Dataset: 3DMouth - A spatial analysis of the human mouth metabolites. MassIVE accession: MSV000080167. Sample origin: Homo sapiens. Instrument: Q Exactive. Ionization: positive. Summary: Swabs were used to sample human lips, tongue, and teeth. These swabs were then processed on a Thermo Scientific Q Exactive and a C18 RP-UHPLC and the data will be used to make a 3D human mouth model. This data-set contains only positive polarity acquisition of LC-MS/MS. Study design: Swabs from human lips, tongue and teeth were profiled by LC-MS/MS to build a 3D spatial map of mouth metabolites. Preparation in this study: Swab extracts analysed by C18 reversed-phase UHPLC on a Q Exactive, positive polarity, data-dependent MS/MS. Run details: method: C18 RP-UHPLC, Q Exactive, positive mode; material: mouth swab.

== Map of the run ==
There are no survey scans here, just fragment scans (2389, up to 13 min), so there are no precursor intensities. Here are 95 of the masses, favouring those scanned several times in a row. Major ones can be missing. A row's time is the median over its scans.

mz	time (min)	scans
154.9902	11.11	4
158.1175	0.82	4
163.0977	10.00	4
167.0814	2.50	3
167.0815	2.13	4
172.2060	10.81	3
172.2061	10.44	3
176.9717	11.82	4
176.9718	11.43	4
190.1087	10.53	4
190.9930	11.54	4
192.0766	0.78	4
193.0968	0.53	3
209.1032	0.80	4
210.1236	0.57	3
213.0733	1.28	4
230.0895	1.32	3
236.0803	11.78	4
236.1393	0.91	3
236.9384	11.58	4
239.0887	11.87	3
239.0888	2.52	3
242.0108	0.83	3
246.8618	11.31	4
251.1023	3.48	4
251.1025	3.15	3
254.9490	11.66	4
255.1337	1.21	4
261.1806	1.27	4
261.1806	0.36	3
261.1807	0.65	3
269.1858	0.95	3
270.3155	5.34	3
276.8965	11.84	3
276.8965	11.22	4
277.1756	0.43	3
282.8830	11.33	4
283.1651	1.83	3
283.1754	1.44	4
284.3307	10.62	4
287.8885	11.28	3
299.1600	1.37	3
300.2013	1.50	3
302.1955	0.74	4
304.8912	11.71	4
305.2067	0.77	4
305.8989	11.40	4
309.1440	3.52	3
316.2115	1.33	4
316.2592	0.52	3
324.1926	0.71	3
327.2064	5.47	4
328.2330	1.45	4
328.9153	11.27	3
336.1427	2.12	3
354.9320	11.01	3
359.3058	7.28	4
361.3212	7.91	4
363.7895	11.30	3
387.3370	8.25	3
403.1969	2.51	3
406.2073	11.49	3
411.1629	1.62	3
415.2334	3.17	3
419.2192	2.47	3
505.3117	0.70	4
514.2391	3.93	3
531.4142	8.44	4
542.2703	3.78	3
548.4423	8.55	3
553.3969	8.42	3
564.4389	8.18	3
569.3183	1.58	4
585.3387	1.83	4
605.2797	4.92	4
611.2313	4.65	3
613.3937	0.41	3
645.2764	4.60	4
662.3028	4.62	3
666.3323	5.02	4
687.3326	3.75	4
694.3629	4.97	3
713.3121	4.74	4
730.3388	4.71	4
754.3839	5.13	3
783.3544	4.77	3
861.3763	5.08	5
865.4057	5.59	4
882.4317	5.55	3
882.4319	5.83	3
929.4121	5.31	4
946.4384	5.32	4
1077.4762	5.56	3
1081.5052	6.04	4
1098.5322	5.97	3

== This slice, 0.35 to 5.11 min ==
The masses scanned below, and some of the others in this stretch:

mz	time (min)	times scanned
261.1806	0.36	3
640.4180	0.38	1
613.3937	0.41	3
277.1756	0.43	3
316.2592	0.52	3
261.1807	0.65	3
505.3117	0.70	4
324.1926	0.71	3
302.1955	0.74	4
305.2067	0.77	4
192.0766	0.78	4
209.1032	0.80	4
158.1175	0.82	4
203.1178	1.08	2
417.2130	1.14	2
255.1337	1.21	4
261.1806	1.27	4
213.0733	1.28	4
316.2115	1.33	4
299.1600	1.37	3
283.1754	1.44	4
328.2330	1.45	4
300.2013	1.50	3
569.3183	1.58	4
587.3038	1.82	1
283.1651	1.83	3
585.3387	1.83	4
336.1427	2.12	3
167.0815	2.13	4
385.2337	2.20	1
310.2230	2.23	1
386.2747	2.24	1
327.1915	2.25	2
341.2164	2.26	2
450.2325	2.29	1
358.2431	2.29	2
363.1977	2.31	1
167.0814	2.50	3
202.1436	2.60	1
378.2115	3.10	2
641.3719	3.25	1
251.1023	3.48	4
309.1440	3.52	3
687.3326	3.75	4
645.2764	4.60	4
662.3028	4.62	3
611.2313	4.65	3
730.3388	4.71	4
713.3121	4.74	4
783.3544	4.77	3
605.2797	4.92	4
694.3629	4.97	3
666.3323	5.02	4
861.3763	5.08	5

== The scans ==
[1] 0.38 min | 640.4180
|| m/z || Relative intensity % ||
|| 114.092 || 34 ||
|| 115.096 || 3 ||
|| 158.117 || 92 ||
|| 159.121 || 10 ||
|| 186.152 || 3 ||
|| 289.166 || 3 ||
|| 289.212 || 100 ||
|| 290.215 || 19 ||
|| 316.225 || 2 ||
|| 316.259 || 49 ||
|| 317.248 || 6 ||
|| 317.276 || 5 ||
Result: Tentative formulas, best first: C36H59NNaO7+ 0.11. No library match.

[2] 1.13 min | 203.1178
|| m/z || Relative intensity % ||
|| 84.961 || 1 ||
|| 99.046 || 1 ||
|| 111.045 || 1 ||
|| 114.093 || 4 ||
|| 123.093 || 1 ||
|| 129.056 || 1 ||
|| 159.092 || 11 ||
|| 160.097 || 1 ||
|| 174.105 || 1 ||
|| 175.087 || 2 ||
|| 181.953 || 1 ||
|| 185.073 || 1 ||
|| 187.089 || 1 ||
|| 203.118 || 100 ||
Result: Tentative composition C12H15N2O+.
Fragment ions: 114.093 = C6H12NO+ (C6H3N lost); 123.093 = C7H11N2+ (C5H4O lost); 159.092 = C10H11N2+ (C2H4O lost); 175.087 = C10H11N2O+ (C2H4 lost); 187.089 = C11H11N2O+ (CH4 lost); 203.118 = C12H15N2O+ (precursor)

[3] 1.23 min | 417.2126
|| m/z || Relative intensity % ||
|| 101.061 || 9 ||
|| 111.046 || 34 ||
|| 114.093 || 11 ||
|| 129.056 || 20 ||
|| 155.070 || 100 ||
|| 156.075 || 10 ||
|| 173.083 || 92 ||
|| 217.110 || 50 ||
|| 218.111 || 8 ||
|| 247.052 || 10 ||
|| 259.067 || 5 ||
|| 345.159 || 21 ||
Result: Ion C20H33O9+, likely [M+H]+ of C20H32O9; structure open.
Structure candidates for C20H32O9 [M+H]+, most likely first: O=C1CCCCC(=O)OCCOCCOC(=O)CCCCC(=O)OCCCCO1 (in silico) (0.12); CC1CCOC(=O)CCCCC(=O)OCCOCCOC(=O)CCCCC(=O)O1 (in silico) (0.03); not listed (0.85)
Fragment ions: 101.061 = C5H9O2+; 111.046 = C6H7O2+; 129.056 = C6H9O3+; 345.159 = C16H25O8+ (C4H8O lost)

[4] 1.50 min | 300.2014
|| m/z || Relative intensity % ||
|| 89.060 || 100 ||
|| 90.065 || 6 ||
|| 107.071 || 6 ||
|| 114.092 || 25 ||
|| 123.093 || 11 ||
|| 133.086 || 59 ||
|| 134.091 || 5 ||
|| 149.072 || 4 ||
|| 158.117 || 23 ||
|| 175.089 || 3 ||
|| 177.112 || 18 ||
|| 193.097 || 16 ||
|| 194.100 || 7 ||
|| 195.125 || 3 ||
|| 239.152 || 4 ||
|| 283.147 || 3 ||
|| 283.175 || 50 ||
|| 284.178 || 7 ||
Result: Ion formula C12H30NO7+; adduct and structure open.
Fragment ions: 89.060 = C4H9O2+; 107.071 = C4H11O3+ (C8H19NO4 lost); 133.086 = C6H13O3+; 158.117 = C8H16NO2+; 283.175 = C12H27O7+ (NH3 lost)

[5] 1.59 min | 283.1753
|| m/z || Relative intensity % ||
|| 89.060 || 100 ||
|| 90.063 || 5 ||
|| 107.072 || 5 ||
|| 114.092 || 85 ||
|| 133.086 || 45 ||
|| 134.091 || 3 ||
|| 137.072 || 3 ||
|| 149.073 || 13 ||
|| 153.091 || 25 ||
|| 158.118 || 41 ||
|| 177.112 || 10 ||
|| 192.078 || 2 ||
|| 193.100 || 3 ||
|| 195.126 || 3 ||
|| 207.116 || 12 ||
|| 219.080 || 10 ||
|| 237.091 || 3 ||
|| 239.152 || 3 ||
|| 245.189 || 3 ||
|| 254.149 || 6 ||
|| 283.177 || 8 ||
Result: Tentatively Hexaethylene glycol, OCCOCCOCCOCCOCCOCCO (C12H26O7, [M+H]+).
Structure candidates for C12H26O7 [M+H]+, most likely first: Hexaethylene glycol, OCCOCCOCCOCCOCCOCCO (0.65); not listed (0.35)
Fragment ions: 89.060 = C4H9O2+ (C8H18O5 lost); 107.072 = C4H11O3+ (C8H16O4 lost); 133.086 = C6H13O3+ (C6H14O4 lost); 153.091 = C9H13O2+; 177.112 = C8H17O4+ (C4H10O3 lost); 283.177 = C12H27O7+ (precursor)

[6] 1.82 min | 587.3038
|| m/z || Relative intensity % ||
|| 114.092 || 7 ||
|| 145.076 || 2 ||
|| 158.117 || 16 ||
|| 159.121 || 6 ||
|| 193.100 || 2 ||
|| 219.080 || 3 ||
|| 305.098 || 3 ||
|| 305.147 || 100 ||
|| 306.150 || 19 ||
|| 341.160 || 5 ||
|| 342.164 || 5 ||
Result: Ion C28H44N4NaO8+, likely [2M+Na]+ of C14H22N2O4; structure open. This ion alone may not settle the call.
Fragment ions: 114.092 = C6H12NO+; 158.117 = C8H16NO2+

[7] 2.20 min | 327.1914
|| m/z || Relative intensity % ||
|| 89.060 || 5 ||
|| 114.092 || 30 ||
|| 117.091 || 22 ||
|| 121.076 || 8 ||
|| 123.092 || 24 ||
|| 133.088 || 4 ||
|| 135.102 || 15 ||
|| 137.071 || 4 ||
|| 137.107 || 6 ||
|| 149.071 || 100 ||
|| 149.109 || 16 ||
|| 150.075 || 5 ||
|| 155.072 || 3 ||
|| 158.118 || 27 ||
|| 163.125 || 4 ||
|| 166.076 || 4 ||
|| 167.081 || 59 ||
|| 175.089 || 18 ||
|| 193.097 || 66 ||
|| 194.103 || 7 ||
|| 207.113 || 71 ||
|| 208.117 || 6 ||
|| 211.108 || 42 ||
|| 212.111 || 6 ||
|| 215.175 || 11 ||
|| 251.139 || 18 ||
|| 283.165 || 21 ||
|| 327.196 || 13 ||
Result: Small ions: 135.102 C6H15O3+, 89.060 C4H9O2+. Tentative formulas, best first: C16H27N2O5+ 0.34. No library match.

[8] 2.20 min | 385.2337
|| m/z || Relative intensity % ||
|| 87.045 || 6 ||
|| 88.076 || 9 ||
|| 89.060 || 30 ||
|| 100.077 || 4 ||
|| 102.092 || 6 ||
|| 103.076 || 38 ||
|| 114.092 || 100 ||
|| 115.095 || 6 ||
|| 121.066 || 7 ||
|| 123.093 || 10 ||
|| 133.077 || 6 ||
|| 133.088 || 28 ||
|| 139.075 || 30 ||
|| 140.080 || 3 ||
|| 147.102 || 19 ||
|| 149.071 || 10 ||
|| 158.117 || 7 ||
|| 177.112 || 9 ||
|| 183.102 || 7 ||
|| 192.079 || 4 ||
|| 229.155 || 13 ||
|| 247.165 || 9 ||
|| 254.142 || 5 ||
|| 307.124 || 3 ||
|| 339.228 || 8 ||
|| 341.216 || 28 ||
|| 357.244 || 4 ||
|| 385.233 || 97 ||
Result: Ion C19H33N2O6+, likely [M+H]+ of C19H32N2O6; structure open.
Fragment ions: 87.045 = C4H7O2+; 88.076 = C4H10NO+; 89.060 = C4H9O2+; 102.092 = C5H12NO+; 103.076 = C5H11O2+; 114.092 = C6H12NO+; 121.066 = C8H9O+; 123.093 = C7H11N2+; 133.077 = C8H9N2+; 133.088 = C6H13O3+; 139.075 = C8H11O2+; 147.102 = C7H15O3+; 149.071 = C8H9N2O+; 158.117 = C8H16NO2+; 177.112 = C8H17O4+; 183.102 = C10H15O3+; 229.155 = C11H21N2O3+ (C8H12O3 lost); 247.165 = C11H23N2O4+ (C8H10O2 lost); 339.228 = C18H31N2O4+ (CH2O2 lost); 385.233 = C19H33N2O6+ (precursor)

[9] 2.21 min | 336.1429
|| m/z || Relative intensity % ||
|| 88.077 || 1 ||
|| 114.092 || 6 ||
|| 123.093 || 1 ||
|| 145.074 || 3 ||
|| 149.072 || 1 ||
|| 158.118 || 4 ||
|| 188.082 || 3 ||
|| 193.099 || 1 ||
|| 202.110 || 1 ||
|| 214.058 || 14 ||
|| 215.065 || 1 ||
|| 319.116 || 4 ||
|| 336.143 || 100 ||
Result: Ion C16H19N5NaO2+, likely [M+Na]+ of C16H19N5O2; structure open.
Fragment ions: 114.092 = C6H12NO+; 123.093 = C7H11N2+; 149.072 = C8H9N2O+ (C8H10N3NaO lost); 158.118 = C8H16NO2+ (C8H3N4Na lost); 202.110 = C10H12N5+ (C6H7NaO2 lost); 214.058 = C9H9N3NaO2+ (C7H10N2 lost); 319.116 = C16H16N4NaO2+ (NH3 lost); 336.143 = C16H19N5NaO2+ (precursor)

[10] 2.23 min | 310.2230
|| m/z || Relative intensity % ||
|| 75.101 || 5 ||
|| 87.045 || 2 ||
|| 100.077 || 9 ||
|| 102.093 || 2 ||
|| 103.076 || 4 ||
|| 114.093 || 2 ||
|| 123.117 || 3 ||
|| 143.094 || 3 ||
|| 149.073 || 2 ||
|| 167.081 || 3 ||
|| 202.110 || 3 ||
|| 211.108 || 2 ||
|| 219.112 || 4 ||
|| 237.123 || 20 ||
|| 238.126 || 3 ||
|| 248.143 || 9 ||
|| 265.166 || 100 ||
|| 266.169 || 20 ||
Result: Neutral losses: C2H7N to 265.166. Tentative formulas, best first: C14H32NO6+ 0.24; C18H32NOS+ 0.09. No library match.

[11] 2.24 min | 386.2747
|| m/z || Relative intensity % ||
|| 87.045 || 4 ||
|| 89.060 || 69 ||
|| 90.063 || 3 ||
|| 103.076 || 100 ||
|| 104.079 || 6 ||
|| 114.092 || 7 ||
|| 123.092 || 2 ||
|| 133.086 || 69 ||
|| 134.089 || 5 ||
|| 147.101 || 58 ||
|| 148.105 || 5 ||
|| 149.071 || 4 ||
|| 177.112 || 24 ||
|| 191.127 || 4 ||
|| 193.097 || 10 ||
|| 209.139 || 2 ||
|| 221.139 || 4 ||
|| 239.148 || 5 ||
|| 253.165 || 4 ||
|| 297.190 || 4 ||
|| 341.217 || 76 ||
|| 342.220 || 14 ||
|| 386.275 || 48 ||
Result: Tentative composition C17H40NO8+.
Fragment ions: 89.060 = C4H9O2+; 103.076 = C5H11O2+; 133.086 = C6H13O3+; 147.101 = C7H15O3+; 177.112 = C8H17O4+; 239.148 = C10H23O6+ (C7H17NO2 lost); 253.165 = C11H25O6+ (C6H15NO2 lost); 297.190 = C13H29O7+ (C4H11NO lost); 341.217 = C15H33O8+ (C2H7N lost); 386.275 = C17H40NO8+ (precursor)

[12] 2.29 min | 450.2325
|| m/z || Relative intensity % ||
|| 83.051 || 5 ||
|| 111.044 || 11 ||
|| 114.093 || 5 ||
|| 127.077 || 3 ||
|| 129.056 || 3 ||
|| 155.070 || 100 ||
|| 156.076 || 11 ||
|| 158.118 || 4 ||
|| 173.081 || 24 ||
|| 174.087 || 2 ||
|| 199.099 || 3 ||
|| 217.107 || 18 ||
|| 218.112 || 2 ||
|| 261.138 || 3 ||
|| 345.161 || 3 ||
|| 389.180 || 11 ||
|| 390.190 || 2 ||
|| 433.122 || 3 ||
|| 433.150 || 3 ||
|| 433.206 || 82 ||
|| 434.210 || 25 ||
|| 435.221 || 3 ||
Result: Likely 1,4,7,14,17,20-hexaoxacyclohexacosane-8,13,21,26-tetrone, O=C1CCCCC(=O)OCCOCCOC(=O)CCCCC(=O)OCCOCCO1 (C20H32O10, [M+NH4]+).
Structure candidates for C20H32O10 [M+NH4]+, most likely first: 1,4,7,14,17,20-hexaoxacyclohexacosane-8,13,21,26-tetrone, O=C1CCCCC(=O)OCCOCCOC(=O)CCCCC(=O)OCCOCCO1 (0.74); not listed (0.26)
Fragment ions: 83.051 = C5H7O+; 111.044 = C6H7O2+; 158.118 = C8H16NO2+; 217.107 = C10H17O5+; 389.180 = C18H29O9+ (C2H7NO lost); 433.206 = C20H33O10+ (NH3 lost)

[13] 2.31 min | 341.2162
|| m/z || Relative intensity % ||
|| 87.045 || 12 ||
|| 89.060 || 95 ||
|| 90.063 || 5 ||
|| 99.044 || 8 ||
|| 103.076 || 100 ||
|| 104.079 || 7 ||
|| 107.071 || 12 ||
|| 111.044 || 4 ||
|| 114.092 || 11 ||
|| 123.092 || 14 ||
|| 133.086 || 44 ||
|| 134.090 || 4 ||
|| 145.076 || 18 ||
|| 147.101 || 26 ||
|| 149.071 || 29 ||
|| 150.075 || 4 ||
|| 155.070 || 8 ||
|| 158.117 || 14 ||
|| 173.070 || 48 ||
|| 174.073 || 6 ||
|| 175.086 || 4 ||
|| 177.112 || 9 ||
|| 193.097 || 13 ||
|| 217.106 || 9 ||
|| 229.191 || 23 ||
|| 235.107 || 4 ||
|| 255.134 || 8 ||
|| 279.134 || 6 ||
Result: Tentatively COCCOCCOCCOCCOCCOCCOCCO or a related isomer (C15H32O8, [M+H]+).
Structure candidates for C15H32O8 [M+H]+, most likely first: COCCOCCOCCOCCOCCOCCOCCO (0.35); not listed (0.65)
Fragment ions: 87.045 = C4H7O2+; 89.060 = C4H9O2+; 99.044 = C5H7O2+; 103.076 = C5H11O2+; 107.071 = C4H11O3+; 111.044 = C6H7O2+; 133.086 = C6H13O3+; 147.101 = C7H15O3+ (C8H18O5 lost); 177.112 = C8H17O4+ (C7H16O4 lost)

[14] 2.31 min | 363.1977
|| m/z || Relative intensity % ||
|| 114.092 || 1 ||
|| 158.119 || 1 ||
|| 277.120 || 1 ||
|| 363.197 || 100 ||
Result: Comes out with scan 13, and the two masses fit one molecule, C15H32O8, as [M+H]+ there and [M+Na]+ here. The ion is then C15H32NaO8+.

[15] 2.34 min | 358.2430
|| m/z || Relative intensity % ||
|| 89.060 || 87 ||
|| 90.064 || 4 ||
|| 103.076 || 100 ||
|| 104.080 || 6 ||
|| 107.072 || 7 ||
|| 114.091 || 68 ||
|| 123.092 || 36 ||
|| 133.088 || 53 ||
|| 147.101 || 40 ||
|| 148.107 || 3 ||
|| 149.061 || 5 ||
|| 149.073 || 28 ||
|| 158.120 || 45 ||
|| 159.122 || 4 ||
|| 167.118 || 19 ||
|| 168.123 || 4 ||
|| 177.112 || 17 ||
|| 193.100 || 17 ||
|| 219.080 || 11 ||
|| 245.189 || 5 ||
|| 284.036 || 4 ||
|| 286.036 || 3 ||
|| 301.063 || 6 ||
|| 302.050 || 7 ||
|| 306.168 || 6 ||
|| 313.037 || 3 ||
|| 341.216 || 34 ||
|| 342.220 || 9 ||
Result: Comes out with scan 13, and together they fit one molecule, C15H32O8, as [M+H]+ there and [M+NH4]+ here. That would make the ion C15H36NO8+.
Fragment ions: 89.060 = C4H9O2+; 103.076 = C5H11O2+; 107.072 = C4H11O3+; 133.088 = C6H13O3+; 147.101 = C7H15O3+; 149.061 = C9H9O2+; 158.120 = C8H16NO2+; 177.112 = C8H17O4+; 341.216 = C15H33O8+ (NH3 lost)

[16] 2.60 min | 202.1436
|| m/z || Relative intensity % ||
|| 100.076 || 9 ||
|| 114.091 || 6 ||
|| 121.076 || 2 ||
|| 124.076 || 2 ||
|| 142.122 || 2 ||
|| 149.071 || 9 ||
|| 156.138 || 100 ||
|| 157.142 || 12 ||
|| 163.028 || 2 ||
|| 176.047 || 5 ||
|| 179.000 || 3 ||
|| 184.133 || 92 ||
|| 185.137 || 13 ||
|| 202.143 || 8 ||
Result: Ion C10H20NO3+, likely [M+H]+ of C10H19NO3; structure open. Likely class: Fatty Acyls.
Structure candidates for C10H19NO3 [M+H]+, most likely first: 5-oxo-5-(pentylamino)pentanoic acid, CCCCCNC(=O)CCCC(=O)O (0.07); 5-(3-methylbutylamino)-5-oxopentanoic acid, CC(C)CCNC(=O)CCCC(=O)O (0.04); not listed (0.89)
Fragment ions: 100.076 = C5H10NO+ (C5H10O2 lost); 114.091 = C6H12NO+ (C4H8O2 lost); 156.138 = C9H18NO+ (CH2O2 lost); 184.133 = C10H18NO2+ (H2O lost); 202.143 = C10H20NO3+ (precursor)

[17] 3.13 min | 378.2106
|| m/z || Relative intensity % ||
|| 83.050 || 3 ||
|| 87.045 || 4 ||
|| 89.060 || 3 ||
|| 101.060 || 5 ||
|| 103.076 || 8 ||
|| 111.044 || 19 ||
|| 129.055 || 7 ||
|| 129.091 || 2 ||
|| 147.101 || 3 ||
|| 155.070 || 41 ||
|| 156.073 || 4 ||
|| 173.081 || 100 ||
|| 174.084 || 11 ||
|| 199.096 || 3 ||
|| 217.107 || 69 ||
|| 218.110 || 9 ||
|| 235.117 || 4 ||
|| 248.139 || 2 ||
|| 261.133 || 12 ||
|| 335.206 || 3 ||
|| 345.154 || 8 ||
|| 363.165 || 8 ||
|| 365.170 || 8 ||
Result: Tentative composition C17H32NO8+.
Fragment ions: 87.045 = C4H7O2+; 101.060 = C5H9O2+; 103.076 = C5H11O2+; 111.044 = C6H7O2+; 129.055 = C6H9O3+; 217.107 = C10H17O5+ (C7H15NO3 lost); 261.133 = C12H21O6+ (C5H11NO2 lost)

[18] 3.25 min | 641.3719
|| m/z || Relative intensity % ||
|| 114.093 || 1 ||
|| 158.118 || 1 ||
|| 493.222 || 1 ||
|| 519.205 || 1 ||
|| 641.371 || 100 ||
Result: Ion formula C28H58NaO14+; adduct and structure open. This ion alone may not settle the call.

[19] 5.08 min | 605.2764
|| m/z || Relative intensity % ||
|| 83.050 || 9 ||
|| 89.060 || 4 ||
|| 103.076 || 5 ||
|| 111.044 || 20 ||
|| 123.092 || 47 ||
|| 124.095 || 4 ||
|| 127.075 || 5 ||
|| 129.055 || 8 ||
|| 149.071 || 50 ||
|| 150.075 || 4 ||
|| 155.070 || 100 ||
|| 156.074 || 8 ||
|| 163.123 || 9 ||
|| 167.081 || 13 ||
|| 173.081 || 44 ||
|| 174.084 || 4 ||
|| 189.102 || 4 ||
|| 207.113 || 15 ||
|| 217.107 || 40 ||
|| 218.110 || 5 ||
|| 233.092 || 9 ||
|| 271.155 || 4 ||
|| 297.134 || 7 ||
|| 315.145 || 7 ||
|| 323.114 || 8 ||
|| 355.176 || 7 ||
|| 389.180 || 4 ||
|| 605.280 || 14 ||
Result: Tentative composition C28H45O14+. A better scan would help confirm this.
Fragment ions: 83.050 = C5H7O+; 103.076 = C5H11O2+; 111.044 = C6H7O2+; 127.075 = C7H11O2+; 129.055 = C6H9O3+; 217.107 = C10H17O5+; 271.155 = C14H23O5+; 297.134 = C15H21O6+; 315.145 = C15H23O7+; 323.114 = C16H19O7+; 355.176 = C18H27O7+; 389.180 = C18H29O9+; 605.280 = C28H45O14+ (precursor)

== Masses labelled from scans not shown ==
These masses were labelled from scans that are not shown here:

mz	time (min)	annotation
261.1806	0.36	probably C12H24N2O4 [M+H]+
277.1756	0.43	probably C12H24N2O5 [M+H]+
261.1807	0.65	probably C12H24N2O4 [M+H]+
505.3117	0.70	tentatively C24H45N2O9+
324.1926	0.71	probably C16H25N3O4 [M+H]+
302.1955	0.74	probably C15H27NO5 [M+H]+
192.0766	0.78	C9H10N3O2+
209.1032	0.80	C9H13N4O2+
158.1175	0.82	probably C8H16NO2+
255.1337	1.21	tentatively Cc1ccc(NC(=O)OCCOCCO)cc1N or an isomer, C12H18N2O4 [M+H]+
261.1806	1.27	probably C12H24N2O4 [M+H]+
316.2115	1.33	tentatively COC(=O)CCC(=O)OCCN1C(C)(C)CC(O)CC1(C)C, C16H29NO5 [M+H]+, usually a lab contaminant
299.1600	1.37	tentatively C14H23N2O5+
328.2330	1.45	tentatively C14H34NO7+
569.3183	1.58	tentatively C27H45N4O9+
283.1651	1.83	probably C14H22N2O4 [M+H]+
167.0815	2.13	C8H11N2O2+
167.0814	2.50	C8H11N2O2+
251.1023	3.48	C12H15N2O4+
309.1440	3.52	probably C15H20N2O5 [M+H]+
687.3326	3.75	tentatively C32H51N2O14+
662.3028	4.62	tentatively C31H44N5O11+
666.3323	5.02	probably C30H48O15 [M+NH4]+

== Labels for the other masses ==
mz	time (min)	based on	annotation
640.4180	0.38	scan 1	unknown
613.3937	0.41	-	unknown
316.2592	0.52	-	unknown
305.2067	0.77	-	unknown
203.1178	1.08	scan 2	tentatively C12H15N2O+
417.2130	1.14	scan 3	probably C20H32O9 [M+H]+
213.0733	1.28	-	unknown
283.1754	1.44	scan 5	tentatively Hexaethylene glycol, C12H26O7 [M+H]+, usually a lab contaminant
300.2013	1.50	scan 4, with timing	probably [M+NH4]+ of the molecule that gives 283.1754 (tentatively Hexaethylene glycol), usually a lab contaminant
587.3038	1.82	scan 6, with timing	probably [2M+Na]+ of the molecule that gives 283.1651 (C14H22N2O4)
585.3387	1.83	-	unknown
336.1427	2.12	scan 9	probably C16H19N5O2 [M+Na]+
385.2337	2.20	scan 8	probably C19H32N2O6 [M+H]+
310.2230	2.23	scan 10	unknown
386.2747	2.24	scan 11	tentatively C17H40NO8+, in a PEG-type series, so probably a contaminant
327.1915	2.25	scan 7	unknown
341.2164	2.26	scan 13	tentatively COCCOCCOCCOCCOCCOCCOCCO or an isomer, C15H32O8 [M+H]+, usually a lab contaminant
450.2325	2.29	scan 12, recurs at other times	likely 1,4,7,14,17,20-hexaoxacyclohexacosane-8,13,21,26-tetrone, C20H32O10 [M+NH4]+, usually a lab contaminant (perhaps background, or a peak's tail)
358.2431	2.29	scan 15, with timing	probably [M+NH4]+ of the molecule that gives 341.2164 (tentatively COCCOCCOCCOCCOCCOCCOCCO or an isomer), usually a lab contaminant
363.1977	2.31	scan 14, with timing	probably [M+Na]+ of the molecule that gives 341.2164 (tentatively COCCOCCOCCOCCOCCOCCOCCO or an isomer), usually a lab contaminant
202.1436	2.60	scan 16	probably C10H19NO3 [M+H]+
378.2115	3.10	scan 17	tentatively C17H32NO8+
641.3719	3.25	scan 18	probably C28H58NaO14+
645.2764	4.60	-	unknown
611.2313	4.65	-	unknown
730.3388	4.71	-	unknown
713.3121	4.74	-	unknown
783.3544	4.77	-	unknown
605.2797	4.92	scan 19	tentatively C28H45O14+
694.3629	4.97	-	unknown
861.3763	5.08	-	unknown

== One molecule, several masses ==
- At 1.44 min, 2 masses probably come from one molecule, tentatively Hexaethylene glycol (C12H26O7), usually a lab contaminant: 283.1754 [M+H]+ and 300.2013 [M+NH4]+.
- At 1.83 min, 2 masses probably come from one molecule, C14H22N2O4: 283.1651 [M+H]+ and 587.3038 [2M+Na]+.
- At 2.26 min, 3 masses probably come from one molecule, tentatively COCCOCCOCCOCCOCCOCCOCCO or an isomer (C15H32O8), usually a lab contaminant: 341.2164 [M+H]+, 363.1977 [M+Na]+ and 358.2431 [M+NH4]+.